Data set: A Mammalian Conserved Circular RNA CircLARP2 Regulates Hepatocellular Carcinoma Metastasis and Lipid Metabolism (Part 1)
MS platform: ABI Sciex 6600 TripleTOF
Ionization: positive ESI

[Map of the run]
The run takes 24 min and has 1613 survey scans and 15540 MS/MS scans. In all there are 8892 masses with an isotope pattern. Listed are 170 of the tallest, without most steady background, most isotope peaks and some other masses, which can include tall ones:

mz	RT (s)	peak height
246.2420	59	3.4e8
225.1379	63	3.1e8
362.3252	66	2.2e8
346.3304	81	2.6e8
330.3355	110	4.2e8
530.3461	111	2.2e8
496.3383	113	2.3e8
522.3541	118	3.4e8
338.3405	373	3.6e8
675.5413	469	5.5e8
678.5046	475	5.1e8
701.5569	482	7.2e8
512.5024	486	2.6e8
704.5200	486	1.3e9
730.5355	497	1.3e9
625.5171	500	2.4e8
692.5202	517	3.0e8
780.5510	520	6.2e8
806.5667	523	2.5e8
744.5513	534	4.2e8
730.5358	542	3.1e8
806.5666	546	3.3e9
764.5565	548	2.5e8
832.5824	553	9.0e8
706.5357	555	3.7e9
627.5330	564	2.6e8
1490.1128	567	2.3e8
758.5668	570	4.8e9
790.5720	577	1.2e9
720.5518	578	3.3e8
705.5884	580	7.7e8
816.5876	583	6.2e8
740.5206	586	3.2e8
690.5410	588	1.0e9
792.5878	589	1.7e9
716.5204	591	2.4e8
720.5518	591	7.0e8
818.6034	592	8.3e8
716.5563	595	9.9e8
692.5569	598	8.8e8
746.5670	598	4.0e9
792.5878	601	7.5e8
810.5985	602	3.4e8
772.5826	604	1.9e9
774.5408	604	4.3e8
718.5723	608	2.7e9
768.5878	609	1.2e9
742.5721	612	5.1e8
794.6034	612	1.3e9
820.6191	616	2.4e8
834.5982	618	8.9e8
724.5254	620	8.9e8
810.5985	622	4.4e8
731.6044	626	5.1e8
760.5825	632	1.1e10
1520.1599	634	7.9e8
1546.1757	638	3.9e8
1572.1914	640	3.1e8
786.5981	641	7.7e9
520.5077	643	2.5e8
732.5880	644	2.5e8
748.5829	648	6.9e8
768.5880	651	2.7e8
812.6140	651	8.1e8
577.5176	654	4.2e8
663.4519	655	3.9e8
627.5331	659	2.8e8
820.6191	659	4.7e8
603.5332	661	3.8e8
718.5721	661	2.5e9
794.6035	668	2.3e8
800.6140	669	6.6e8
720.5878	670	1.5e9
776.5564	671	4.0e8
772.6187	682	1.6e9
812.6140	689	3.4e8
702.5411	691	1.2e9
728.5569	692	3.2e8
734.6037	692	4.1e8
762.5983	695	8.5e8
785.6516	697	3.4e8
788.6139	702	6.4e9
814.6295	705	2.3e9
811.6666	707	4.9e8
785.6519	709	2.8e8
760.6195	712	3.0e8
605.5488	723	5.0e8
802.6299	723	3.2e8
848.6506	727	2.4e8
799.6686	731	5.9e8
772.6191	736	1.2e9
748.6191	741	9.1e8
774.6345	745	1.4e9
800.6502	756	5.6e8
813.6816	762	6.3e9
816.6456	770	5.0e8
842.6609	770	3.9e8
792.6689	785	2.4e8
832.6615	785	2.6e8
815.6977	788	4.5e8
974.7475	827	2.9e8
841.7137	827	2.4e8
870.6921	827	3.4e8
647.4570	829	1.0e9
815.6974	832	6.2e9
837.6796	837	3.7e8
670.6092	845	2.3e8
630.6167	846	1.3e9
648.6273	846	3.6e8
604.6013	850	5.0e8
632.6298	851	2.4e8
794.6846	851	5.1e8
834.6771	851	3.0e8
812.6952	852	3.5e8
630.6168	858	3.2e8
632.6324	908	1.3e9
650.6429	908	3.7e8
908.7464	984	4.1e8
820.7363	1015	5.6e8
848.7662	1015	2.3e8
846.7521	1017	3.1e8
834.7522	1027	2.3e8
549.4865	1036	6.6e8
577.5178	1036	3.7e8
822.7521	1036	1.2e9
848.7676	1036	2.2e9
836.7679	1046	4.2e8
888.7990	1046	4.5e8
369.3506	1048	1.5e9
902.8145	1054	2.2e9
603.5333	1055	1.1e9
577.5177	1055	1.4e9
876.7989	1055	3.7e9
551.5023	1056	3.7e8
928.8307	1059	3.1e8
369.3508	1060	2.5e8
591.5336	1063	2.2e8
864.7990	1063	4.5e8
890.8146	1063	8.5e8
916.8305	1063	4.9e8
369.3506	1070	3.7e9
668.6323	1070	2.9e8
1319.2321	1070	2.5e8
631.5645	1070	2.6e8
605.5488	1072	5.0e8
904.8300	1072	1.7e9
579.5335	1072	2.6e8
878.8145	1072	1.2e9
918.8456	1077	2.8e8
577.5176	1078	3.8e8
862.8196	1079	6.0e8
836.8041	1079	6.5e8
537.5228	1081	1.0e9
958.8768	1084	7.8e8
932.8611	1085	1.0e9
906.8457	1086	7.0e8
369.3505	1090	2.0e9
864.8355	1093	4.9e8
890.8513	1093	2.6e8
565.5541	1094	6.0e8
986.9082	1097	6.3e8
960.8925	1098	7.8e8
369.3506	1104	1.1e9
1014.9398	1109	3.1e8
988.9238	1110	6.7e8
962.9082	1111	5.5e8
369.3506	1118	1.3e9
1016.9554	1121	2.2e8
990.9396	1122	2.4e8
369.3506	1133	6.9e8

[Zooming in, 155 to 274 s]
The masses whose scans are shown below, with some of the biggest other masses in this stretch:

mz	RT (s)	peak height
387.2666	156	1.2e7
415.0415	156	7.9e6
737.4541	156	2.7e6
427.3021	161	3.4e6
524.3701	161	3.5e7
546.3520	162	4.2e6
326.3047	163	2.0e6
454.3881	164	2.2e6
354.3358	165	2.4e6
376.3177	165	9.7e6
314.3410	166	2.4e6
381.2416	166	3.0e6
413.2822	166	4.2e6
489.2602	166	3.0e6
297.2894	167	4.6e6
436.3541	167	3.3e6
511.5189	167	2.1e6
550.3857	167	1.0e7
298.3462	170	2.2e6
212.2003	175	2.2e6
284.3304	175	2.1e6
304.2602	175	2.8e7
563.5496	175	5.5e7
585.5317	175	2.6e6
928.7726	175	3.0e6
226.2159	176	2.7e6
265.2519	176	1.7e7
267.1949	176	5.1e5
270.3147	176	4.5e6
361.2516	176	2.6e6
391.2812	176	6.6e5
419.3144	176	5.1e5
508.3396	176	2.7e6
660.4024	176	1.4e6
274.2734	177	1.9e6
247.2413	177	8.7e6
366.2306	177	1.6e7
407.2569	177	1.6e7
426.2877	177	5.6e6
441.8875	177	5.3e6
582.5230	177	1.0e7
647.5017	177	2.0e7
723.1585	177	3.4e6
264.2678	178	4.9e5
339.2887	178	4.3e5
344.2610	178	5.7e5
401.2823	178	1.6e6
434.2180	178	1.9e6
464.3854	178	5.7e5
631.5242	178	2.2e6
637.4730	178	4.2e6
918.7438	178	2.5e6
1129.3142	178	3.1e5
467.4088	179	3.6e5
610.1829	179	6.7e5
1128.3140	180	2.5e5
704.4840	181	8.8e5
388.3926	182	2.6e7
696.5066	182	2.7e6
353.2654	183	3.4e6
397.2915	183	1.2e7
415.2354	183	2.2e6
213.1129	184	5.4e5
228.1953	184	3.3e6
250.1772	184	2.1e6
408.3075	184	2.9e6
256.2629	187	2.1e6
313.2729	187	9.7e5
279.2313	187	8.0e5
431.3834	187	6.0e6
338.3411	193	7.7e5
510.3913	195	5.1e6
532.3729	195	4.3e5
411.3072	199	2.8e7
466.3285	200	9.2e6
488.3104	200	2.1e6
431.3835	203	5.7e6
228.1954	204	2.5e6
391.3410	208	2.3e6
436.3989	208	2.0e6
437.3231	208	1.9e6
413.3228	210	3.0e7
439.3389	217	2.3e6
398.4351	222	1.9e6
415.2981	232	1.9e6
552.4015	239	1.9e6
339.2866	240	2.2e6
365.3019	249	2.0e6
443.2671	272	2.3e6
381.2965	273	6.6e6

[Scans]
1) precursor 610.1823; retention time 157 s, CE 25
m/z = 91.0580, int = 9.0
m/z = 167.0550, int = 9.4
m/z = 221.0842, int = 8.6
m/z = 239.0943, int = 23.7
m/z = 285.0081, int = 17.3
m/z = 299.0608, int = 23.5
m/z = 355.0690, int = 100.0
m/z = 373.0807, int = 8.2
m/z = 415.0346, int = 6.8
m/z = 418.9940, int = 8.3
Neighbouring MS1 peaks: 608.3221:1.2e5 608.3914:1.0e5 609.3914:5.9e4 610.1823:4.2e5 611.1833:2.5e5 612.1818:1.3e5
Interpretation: Likely siloxane background ion. (p = 0.95)

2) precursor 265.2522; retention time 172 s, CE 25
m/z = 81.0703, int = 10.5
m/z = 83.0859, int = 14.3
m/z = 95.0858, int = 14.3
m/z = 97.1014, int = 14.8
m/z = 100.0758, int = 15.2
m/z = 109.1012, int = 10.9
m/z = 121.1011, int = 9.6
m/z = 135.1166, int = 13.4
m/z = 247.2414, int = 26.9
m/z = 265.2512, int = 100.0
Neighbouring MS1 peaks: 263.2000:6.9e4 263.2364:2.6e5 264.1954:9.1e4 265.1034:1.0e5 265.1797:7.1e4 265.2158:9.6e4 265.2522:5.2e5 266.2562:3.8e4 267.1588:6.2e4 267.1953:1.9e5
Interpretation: Ion C18H33O+, likely [M+H-H2O]+ of C18H34O2; structure open. (p = 0.82). Class: Fatty Acyls.
Annotated peaks:
  265.2512 = C18H33O+ (precursor)
  247.2414 = C18H31+ loss of H2O
  135.1166 = C10H15+
  121.1011 = C9H13+
  109.1012 = C8H13+
  97.1014 = C7H13+
  95.0858 = C7H11+
  83.0859 = C6H11+
  81.0703 = C6H9+

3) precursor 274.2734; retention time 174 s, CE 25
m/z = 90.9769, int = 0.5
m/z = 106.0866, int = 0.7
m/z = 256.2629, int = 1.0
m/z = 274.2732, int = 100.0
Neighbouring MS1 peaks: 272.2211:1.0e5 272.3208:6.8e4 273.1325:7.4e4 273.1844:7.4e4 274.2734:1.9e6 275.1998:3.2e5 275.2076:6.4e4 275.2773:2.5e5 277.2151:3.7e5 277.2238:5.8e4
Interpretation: Composition C16H36NO2+; not identified further. (p = 1.00).
Annotated peaks:
  274.2732 = C16H36NO2+ (precursor)
  256.2629 = C16H34NO+ loss of H2O
  106.0866 = C4H12NO2+

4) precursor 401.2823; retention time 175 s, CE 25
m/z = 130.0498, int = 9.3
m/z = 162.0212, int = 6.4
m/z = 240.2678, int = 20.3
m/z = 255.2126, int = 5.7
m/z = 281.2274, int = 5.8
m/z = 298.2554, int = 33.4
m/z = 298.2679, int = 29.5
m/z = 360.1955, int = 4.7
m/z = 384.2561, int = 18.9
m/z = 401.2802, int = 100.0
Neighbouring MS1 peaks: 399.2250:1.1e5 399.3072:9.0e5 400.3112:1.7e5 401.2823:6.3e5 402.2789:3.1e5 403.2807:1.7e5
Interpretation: Losses from the precursor: NH3 to 384.2561. By mass alone: 130.0498 C5H8NO3+.

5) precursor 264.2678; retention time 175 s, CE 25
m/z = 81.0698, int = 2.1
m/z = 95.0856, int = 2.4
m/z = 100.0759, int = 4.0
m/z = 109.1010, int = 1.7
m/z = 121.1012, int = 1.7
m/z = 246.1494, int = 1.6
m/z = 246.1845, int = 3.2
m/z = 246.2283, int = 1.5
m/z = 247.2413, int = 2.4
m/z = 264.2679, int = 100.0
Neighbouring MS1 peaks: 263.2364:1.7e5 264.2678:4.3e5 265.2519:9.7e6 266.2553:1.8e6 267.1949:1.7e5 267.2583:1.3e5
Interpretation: Ion formula probably C18H34N+.

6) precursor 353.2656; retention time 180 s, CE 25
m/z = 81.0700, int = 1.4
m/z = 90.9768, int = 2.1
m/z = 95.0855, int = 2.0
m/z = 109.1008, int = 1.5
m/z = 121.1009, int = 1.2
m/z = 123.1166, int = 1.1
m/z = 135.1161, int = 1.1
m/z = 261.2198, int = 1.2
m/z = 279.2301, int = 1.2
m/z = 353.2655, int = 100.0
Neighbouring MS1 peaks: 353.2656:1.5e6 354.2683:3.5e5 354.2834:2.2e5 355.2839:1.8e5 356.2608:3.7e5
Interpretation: By mass alone: 123.1166 C9H15+, 121.1009 C9H13+, 109.1008 C8H13+, 95.0855 C7H11+, 81.0700 C6H9+.

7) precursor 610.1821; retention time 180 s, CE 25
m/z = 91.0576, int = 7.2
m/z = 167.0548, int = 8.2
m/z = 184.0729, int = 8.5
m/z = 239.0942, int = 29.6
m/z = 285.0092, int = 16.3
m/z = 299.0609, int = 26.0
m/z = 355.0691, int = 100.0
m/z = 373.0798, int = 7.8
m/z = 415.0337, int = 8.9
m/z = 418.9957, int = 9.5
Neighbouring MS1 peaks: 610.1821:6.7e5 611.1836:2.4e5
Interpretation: Likely siloxane background ion. (p = 0.95)

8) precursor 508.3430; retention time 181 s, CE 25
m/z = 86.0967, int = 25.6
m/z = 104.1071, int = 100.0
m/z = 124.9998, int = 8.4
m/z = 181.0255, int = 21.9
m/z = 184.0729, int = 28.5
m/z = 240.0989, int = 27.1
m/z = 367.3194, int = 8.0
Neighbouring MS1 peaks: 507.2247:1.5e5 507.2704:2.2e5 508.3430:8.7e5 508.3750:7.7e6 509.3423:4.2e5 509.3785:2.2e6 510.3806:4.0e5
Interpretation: By mass alone: 104.1071 C5H14NO+, 86.0967 C5H12N+. Often a marker: 104.1071 (choline); isomers are possible. The spectrum may be mixed.

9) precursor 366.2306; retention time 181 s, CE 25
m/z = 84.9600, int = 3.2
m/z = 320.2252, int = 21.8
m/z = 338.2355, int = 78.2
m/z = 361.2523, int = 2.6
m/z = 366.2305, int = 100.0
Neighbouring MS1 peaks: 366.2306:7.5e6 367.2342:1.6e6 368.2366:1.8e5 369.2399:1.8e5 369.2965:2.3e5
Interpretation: Losses from the precursor: CO to 338.2355, CH2O2 to 320.2252. Candidate ion formulas, none certain: C17H36NO5S+, score 0.18.

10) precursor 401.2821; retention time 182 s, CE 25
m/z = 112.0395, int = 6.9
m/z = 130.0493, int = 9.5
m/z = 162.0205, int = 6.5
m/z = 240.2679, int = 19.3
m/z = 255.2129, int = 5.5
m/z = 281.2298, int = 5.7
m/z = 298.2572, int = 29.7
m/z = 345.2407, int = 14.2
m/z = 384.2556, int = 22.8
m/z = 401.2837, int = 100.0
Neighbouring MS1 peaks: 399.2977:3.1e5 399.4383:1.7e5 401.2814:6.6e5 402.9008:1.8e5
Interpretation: Ion C21H41N2O3S+, likely [M+H]+ of C21H40N2O3S; structure open. (p = 0.80).
Annotated peaks:
  401.2837 = C21H41N2O3S+ (precursor)
  384.2556 = C21H38NO3S+ loss of NH3
  298.2572 = C18H36NS+
  281.2298 = C18H33S+
  240.2679 = C16H34N+
  130.0493 = C5H8NO3+
  112.0395 = C5H6NO2+
Structure candidates for C21H40N2O3S [M+H]+, most likely first:
  CCCCCCCCCCCCCCCC1NC(C(=O)NCC(=O)O)CS1 (in silico) (0.21)
  none of these (0.79)

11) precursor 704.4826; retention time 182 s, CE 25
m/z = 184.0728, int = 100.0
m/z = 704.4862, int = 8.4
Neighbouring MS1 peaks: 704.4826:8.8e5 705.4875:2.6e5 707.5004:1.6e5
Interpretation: Candidate ion formulas, none certain: C37H71NO9P+, score 0.42; C39H66N3O8+, score 0.26.

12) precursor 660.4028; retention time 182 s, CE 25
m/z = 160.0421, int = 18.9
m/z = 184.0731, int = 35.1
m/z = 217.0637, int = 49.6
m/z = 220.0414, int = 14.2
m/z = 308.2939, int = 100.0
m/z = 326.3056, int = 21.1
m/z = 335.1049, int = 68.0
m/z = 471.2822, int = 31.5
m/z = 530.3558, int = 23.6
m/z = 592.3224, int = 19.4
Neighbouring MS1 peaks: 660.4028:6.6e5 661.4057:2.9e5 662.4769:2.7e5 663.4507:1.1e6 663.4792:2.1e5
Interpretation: No annotation.

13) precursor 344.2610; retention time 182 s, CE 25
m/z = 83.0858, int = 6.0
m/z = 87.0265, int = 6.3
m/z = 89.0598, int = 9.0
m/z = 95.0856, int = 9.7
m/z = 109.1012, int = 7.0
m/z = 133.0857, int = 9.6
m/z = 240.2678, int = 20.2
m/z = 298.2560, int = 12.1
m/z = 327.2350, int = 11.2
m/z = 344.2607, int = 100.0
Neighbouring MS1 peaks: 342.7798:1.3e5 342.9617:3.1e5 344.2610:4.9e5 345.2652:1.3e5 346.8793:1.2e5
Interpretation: Ion C19H38NO2S+, likely [M+H]+ of C19H37NO2S; structure open. (p = 0.88).
Annotated peaks:
  344.2607 = C19H38NO2S+ (precursor)
  327.2350 = C19H35O2S+ loss of NH3
  298.2560 = C18H36NS+ loss of CH2O2
  240.2678 = C16H34N+
  109.1012 = C8H13+
  95.0856 = C7H11+
  87.0265 = C4H7S+
  83.0858 = C6H11+
Structure candidates for C19H37NO2S [M+H]+, most likely first:
  CCCCCCCCCCCCCCCC1NC(C(=O)O)CS1 (in silico) (0.22)
  none of these (0.78)

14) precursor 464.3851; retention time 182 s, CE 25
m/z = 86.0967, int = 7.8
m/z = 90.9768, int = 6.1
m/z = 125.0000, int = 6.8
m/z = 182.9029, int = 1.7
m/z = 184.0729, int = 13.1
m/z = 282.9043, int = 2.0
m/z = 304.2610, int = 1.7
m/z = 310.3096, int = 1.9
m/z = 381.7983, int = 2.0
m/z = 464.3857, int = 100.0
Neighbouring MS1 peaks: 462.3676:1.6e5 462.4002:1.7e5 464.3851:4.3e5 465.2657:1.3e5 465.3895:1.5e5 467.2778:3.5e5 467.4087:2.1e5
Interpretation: Candidate ion formulas, none certain: C25H55NO4P+, score 0.56. Top candidate: [M+H]+ of C25H54NO4P. If C25H55NO4P+: peaks explained: 310.3096 C20H40NO+, 184.0729 C5H15NO4P+, 125.0000 C2H6O4P+, 86.0967 C5H12N+.

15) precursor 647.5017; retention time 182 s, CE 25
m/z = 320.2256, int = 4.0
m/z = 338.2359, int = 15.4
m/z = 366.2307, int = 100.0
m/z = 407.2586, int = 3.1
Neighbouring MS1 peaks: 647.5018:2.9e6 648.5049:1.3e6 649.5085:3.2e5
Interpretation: Candidate ion formulas, none certain: C35H71N2O6S+, score 0.11.

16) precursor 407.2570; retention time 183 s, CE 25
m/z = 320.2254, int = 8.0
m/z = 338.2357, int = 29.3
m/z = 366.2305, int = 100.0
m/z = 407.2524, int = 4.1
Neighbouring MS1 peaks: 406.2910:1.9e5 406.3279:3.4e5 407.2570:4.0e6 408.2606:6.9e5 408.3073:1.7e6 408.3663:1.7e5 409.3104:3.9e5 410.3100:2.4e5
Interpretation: Candidate ion formulas, none certain: C19H39N2O5S+, score 0.11.

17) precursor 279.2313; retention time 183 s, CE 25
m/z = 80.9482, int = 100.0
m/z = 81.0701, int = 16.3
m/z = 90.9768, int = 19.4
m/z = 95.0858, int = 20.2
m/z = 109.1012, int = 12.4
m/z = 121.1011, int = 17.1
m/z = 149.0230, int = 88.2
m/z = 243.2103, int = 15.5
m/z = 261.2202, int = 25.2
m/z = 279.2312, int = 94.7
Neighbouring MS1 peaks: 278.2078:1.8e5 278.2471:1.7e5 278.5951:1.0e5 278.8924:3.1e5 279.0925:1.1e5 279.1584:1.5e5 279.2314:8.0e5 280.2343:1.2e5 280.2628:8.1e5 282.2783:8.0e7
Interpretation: Composition C18H31O2+; not identified further.

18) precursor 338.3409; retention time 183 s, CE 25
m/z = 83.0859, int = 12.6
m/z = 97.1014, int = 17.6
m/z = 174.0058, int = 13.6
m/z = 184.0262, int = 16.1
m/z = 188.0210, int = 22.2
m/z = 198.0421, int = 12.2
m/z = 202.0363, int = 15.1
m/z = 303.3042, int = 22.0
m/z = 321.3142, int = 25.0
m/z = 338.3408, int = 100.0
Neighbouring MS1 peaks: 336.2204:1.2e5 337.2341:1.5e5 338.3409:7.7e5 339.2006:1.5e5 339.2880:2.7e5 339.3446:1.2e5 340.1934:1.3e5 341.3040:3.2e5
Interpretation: Ion C22H44NO+, likely [M+H]+ of C22H43NO; structure open. (p = 0.73).
Annotated peaks:
  338.3408 = C22H44NO+ (precursor)
  303.3042 = C22H39+ loss of H2O + NH3
  97.1014 = C7H13+
  83.0859 = C6H11+

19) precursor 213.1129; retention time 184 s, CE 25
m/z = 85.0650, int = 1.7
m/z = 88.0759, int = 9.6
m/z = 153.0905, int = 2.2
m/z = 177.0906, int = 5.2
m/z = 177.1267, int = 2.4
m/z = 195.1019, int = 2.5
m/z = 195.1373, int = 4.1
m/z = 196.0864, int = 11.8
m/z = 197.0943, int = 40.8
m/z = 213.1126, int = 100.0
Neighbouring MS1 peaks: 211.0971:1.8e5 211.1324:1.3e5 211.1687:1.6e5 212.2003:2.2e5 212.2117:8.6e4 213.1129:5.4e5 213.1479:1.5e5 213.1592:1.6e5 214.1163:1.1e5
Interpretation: Ion C12H13N4+, likely [M+H]+ of C12H12N4; structure open. (p = 0.86).
Annotated peaks:
  213.1126 = C12H13N4+ (precursor)
  197.0943 = C12H11N3+•
  196.0864 = C12H10N3+ loss of NH3
Structure candidates for C12H12N4 [M+H]+, most likely first:
  carbazole-3,6,9-triamine, Nc1ccc2c(c1)c1cc(N)ccc1n2N (0.13)
  carbazole-2,7,9-triamine, Nc1ccc2c3ccc(N)cc3n(N)c2c1 (0.10)
  5,10-dihydrophenazine-2,8-diamine, Nc1ccc2c(c1)Nc1cc(N)ccc1N2 (0.05)
  biphenylene-2,3,6,7-tetramine, Nc1cc2c(cc1N)-c1cc(N)c(N)cc1-2 (0.05)
  none of these (0.67)

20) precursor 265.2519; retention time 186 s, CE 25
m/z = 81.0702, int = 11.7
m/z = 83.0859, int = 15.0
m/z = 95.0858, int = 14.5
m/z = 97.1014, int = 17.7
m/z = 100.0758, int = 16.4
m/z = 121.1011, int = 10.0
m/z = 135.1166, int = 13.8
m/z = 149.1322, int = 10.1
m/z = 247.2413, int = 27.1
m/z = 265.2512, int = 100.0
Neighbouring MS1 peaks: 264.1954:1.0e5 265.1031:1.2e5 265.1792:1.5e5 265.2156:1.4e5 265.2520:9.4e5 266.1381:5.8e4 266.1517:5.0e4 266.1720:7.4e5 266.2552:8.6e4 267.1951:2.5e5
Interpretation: Ion C18H33O+, likely [M+H-H2O]+ of C18H34O2; structure open. (p = 0.82). Class: Fatty Acyls.
Annotated peaks:
  265.2512 = C18H33O+ (precursor)
  247.2413 = C18H31+ loss of H2O
  149.1322 = C11H17+
  135.1166 = C10H15+
  121.1011 = C9H13+
  97.1014 = C7H13+
  95.0858 = C7H11+
  83.0859 = C6H11+
  81.0702 = C6H9+

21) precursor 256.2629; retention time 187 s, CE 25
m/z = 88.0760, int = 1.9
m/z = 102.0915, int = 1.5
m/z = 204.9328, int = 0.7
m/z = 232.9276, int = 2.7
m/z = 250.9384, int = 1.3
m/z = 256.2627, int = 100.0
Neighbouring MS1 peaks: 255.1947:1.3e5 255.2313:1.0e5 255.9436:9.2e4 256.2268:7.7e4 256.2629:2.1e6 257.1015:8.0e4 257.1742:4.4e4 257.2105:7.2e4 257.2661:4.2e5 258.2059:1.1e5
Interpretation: Composition C16H34NO+; not identified further. May be an in-source fragment.

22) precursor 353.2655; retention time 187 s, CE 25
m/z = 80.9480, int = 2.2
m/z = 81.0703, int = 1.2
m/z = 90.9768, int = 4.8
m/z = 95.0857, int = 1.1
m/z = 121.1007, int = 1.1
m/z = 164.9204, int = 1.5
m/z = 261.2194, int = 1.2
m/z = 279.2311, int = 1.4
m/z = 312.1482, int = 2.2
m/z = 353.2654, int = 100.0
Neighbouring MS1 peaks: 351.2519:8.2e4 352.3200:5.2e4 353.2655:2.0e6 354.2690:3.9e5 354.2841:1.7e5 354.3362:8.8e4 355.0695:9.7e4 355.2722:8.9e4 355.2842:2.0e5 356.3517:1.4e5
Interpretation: Ion formula probably C19H38NaO4+. This spectrum alone may not be enough to confirm it.

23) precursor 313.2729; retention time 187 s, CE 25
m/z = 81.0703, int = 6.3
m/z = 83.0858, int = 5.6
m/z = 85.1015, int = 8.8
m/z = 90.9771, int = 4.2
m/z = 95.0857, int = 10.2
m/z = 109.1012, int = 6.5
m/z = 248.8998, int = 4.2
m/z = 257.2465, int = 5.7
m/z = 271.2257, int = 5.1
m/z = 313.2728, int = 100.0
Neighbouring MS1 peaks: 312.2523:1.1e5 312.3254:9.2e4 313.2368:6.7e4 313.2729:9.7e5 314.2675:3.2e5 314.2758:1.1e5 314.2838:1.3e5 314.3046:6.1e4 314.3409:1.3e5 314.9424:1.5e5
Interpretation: Likely the lipid MG 16:0 (C19H38O4, [M+H-H2O]+). (p = 0.78).
Annotated peaks:
  313.2728 = C19H37O3+ (precursor)
  109.1012 = C8H13+
  95.0857 = C7H11+
  85.1015 = C6H13+
  83.0858 = C6H11+
  81.0703 = C6H9+

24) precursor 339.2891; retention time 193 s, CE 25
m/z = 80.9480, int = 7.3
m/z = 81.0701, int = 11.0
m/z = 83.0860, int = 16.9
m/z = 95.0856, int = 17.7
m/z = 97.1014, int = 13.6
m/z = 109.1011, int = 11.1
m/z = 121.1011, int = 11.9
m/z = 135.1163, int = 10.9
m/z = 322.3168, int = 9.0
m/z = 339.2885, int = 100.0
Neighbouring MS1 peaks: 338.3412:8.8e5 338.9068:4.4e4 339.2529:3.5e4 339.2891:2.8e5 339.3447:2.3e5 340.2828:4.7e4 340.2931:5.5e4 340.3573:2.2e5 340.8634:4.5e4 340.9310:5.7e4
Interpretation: Composition C21H39O3+; not identified further. (p = 1.00). Class: Glycerolipids.
Annotated peaks:
  339.2885 = C21H39O3+ (precursor)
  135.1163 = C10H15+
  121.1011 = C9H13+
  109.1011 = C8H13+
  97.1014 = C7H13+
  95.0856 = C7H11+
  83.0860 = C6H11+
  81.0701 = C6H9+

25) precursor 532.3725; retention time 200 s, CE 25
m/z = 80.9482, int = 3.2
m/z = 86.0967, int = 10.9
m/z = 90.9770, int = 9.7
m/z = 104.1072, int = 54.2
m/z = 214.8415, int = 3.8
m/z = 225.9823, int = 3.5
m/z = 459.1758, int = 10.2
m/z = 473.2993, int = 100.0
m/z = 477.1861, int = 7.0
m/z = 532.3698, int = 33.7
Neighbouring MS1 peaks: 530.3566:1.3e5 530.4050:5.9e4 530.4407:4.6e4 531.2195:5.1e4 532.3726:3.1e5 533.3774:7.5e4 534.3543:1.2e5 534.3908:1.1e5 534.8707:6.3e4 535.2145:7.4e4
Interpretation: Likely the lipid LPC O-18:0 (C26H56NO6P, [M+Na]+). (p = 0.81).
Annotated peaks:
  532.3698 = C26H56NNaO6P+ (precursor)
  473.2993 = C23H47NaO6P+ loss of C3H9N
  104.1072 = C5H14NO+
  86.0967 = C5H12N+

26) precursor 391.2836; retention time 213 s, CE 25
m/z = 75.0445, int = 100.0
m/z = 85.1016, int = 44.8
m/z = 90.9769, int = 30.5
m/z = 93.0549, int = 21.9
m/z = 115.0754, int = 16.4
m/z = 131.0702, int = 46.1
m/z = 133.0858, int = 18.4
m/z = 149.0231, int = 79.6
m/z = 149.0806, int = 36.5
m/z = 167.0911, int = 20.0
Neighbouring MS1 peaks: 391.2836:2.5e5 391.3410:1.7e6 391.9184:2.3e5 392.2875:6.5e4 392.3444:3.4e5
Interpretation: Ion formula probably C24H39O4+. (p = 0.84) Class: Benzene and substituted derivatives. The spectrum may be mixed.
Annotated peaks:
  149.0806 = C6H13O4+
  149.0231 = C8H5O3+
  131.0702 = C6H11O3+
  115.0754 = C6H11O2+
  93.0549 = C3H9O3+
  85.1016 = C6H13+
  75.0445 = C3H7O2+

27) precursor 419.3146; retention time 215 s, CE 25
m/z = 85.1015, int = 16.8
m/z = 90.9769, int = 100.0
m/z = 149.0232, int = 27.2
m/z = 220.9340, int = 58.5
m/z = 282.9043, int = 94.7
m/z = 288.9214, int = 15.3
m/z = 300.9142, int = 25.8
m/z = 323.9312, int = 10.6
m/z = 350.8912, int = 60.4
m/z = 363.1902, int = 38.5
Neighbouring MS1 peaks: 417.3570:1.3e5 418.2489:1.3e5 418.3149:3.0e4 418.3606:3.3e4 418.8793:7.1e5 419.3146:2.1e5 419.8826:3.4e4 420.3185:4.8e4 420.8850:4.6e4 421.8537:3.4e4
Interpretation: Composition C26H43O4+; not identified further. Much of the strong signal is not assigned to this ion. The spectrum may be mixed.

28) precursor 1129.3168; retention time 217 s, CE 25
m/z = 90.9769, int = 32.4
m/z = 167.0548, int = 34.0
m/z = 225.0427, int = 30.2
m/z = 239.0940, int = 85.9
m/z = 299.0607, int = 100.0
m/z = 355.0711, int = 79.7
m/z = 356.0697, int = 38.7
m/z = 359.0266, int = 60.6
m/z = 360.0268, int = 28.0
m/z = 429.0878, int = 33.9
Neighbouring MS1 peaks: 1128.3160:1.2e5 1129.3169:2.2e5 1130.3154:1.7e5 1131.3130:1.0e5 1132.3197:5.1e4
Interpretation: Likely siloxane background ion. (p = 0.95)

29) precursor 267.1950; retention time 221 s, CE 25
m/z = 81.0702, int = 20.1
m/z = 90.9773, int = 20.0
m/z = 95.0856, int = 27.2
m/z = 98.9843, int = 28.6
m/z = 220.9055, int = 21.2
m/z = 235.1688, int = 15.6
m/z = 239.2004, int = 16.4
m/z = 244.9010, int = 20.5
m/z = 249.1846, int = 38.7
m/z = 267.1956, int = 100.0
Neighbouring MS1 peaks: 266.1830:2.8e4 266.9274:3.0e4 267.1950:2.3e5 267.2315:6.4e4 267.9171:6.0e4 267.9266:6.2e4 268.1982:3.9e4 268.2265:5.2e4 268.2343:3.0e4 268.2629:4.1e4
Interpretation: Composition C16H27O3+; not identified further. (p = 0.94).
Annotated peaks:
  267.1956 = C16H27O3+ (precursor)
  249.1846 = C16H25O2+ loss of H2O
  239.2004 = C15H27O2+ loss of CO
  235.1688 = C15H23O2+ loss of CH4O
  95.0856 = C7H11+
  81.0702 = C6H9+

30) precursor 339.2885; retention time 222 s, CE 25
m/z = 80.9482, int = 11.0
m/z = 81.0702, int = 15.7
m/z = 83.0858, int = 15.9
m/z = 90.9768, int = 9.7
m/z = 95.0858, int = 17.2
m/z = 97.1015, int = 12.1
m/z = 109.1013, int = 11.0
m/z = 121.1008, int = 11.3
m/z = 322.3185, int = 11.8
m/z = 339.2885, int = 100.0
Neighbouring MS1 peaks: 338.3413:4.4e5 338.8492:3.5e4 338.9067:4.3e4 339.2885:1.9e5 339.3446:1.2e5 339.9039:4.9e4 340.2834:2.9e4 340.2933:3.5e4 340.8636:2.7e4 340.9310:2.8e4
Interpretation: Composition C21H39O3+; not identified further. (p = 1.00). Class: Glycerolipids.
Annotated peaks:
  339.2885 = C21H39O3+ (precursor)
  121.1008 = C9H13+
  109.1013 = C8H13+
  97.1015 = C7H13+
  95.0858 = C7H11+
  83.0858 = C6H11+
  81.0702 = C6H9+

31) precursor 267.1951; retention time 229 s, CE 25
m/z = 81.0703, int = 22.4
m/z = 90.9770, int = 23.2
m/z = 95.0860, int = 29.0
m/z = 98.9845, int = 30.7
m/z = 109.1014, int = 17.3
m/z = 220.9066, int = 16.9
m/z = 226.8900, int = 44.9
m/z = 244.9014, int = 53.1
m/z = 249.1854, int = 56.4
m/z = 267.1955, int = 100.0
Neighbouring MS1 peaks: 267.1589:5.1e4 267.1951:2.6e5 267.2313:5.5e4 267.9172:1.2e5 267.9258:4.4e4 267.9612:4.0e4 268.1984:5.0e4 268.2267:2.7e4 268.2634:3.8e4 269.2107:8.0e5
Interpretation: Composition C16H27O3+; not identified further. (p = 0.94).
Annotated peaks:
  267.1955 = C16H27O3+ (precursor)
  249.1854 = C16H25O2+ loss of H2O
  109.1014 = C8H13+
  95.0860 = C7H11+
  81.0703 = C6H9+

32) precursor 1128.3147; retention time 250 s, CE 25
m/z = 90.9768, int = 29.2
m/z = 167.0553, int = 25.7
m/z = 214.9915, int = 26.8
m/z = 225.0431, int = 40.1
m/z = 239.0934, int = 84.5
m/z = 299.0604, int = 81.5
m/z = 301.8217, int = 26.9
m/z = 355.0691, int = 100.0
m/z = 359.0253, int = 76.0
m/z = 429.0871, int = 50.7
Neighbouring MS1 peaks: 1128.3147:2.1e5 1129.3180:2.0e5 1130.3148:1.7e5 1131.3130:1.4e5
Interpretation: Likely siloxane background ion. (p = 0.95)

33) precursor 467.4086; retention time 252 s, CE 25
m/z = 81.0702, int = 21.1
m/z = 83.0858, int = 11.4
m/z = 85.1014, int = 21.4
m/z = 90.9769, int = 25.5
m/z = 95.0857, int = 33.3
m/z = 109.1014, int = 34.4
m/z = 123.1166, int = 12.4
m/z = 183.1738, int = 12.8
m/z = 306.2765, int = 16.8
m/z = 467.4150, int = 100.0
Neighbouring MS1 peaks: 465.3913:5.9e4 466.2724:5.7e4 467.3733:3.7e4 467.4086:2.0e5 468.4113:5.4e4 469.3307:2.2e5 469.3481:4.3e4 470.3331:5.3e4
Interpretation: By mass alone: 123.1166 C9H15+, 109.1014 C8H13+, 95.0857 C7H11+, 85.1014 C6H13+, 83.0858 C6H11+, 81.0702 C6H9+.

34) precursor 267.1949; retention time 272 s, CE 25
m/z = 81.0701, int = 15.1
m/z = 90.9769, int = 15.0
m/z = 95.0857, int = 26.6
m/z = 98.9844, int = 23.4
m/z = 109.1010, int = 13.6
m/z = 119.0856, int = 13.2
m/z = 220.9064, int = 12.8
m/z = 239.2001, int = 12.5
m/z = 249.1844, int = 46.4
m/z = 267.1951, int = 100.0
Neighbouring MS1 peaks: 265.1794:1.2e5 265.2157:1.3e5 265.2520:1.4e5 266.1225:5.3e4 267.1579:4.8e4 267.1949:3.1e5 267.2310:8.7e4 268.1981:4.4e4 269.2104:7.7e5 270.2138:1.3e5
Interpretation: Composition C16H27O3+; not identified further. (p = 1.00).
Annotated peaks:
  267.1951 = C16H27O3+ (precursor)
  249.1844 = C16H25O2+ loss of H2O
  239.2001 = C15H27O2+ loss of CO
  119.0856 = C9H11+
  109.1010 = C8H13+
  95.0857 = C7H11+
  81.0701 = C6H9+

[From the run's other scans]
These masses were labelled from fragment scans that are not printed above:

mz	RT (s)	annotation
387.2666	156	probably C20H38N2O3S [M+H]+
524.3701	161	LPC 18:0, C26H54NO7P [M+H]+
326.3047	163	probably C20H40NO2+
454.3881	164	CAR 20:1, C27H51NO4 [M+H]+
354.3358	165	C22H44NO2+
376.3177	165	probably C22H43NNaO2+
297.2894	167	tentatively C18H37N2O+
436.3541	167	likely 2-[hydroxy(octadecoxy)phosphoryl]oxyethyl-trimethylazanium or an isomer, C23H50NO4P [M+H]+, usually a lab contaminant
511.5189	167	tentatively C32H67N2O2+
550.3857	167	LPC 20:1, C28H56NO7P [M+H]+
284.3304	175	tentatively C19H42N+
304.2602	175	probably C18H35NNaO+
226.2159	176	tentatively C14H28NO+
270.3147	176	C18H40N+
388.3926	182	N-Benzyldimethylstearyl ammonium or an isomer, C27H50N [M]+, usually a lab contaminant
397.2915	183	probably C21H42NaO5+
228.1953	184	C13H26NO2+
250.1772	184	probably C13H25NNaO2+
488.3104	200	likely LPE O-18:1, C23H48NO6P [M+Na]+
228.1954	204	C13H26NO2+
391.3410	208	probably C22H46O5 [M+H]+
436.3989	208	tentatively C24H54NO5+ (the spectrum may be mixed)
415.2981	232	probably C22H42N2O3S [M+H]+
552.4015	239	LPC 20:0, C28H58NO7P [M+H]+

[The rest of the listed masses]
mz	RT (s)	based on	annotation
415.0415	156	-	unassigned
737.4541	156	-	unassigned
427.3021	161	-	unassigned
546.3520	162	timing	probably [M+Na]+ of the molecule that gives 524.3701 (LPC 18:0)
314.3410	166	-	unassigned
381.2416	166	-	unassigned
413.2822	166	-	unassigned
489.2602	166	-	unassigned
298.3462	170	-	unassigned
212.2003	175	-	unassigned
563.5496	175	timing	probably [2M+H]+ of the molecule that gives 304.2602 (C18H35NO)
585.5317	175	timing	probably [2M+Na]+ of the molecule that gives 304.2602 (C18H35NO)
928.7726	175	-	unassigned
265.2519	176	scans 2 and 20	probably C18H34O2 [M+H-H2O]+
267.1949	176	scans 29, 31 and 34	C16H27O3+
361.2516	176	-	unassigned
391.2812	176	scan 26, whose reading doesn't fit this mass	unassigned
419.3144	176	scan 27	probably C26H43O4+ (the spectrum may be mixed)
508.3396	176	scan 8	unassigned
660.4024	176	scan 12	unassigned
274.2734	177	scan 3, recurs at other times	C16H36NO2+ (perhaps background, or a peak's tail)
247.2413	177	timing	probably [M+H-2H2O]+ of the molecule that gives 265.2519 (C18H34O2)
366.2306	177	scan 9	unassigned
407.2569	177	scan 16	unassigned
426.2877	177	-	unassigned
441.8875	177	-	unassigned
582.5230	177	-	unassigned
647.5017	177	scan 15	unassigned
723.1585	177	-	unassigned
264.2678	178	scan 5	tentatively C18H34N+
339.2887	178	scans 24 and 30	C21H39O3+
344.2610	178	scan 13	probably C19H37NO2S [M+H]+
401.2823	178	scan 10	probably C21H40N2O3S [M+H]+
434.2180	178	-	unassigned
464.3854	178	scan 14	unassigned
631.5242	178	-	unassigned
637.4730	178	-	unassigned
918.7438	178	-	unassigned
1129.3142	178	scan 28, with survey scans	probably an isotope peak of 1128.3140
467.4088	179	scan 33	unassigned
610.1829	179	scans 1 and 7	probably a siloxane background ion
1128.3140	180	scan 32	probably a siloxane background ion
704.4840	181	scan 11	unassigned
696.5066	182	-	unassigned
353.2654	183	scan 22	tentatively C19H38NaO4+
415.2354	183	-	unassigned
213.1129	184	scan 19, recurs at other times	probably C12H12N4 [M+H]+ (perhaps background, or a peak's tail)
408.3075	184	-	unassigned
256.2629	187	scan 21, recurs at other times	probably C16H34NO+ (perhaps background, or a peak's tail)
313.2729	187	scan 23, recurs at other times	likely MG 16:0, C19H38O4 [M+H-H2O]+ (perhaps background, or a peak's tail)
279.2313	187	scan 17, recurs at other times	probably C18H31O2+ (perhaps background, or a peak's tail)
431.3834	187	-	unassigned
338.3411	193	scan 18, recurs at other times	probably C22H43NO [M+H]+ (perhaps background, or a peak's tail)
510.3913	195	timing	probably [M+H]+ of the molecule that gives 532.3729 (likely LPC O-18:0)
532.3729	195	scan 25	likely LPC O-18:0, C26H56NO6P [M+Na]+
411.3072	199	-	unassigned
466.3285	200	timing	probably [M+H]+ of the molecule that gives 488.3104 (likely LPE O-18:1)
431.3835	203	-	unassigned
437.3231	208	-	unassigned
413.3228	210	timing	probably [M+Na]+ of the molecule that gives 391.3410 (C22H46O5)
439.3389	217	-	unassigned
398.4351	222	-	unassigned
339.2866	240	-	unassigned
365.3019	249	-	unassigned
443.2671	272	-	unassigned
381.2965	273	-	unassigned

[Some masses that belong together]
- At 161 s, 2 masses probably come from one molecule, LPC 18:0 (C26H54NO7P): 524.3701 [M+H]+ and 546.3520 [M+Na]+.
- At 175 s, 3 masses probably come from one molecule, C18H35NO: 304.2602 [M+Na]+, 563.5496 [2M+H]+ and 585.5317 [2M+Na]+.
- At 176 s, 2 masses probably come from one molecule, C18H34O2: 265.2519 [M+H-H2O]+ and 247.2413 [M+H-2H2O]+.
- At 195 s, 2 masses probably come from one molecule, likely LPC O-18:0 (C26H56NO6P): 532.3729 [M+Na]+ and 510.3913 [M+H]+.
- At 200 s, 2 masses probably come from one molecule, likely LPE O-18:1 (C23H48NO6P): 488.3104 [M+Na]+ and 466.3285 [M+H]+.
- At 208 s, 2 masses probably come from one molecule, C22H46O5: 391.3410 [M+H]+ and 413.3228 [M+Na]+.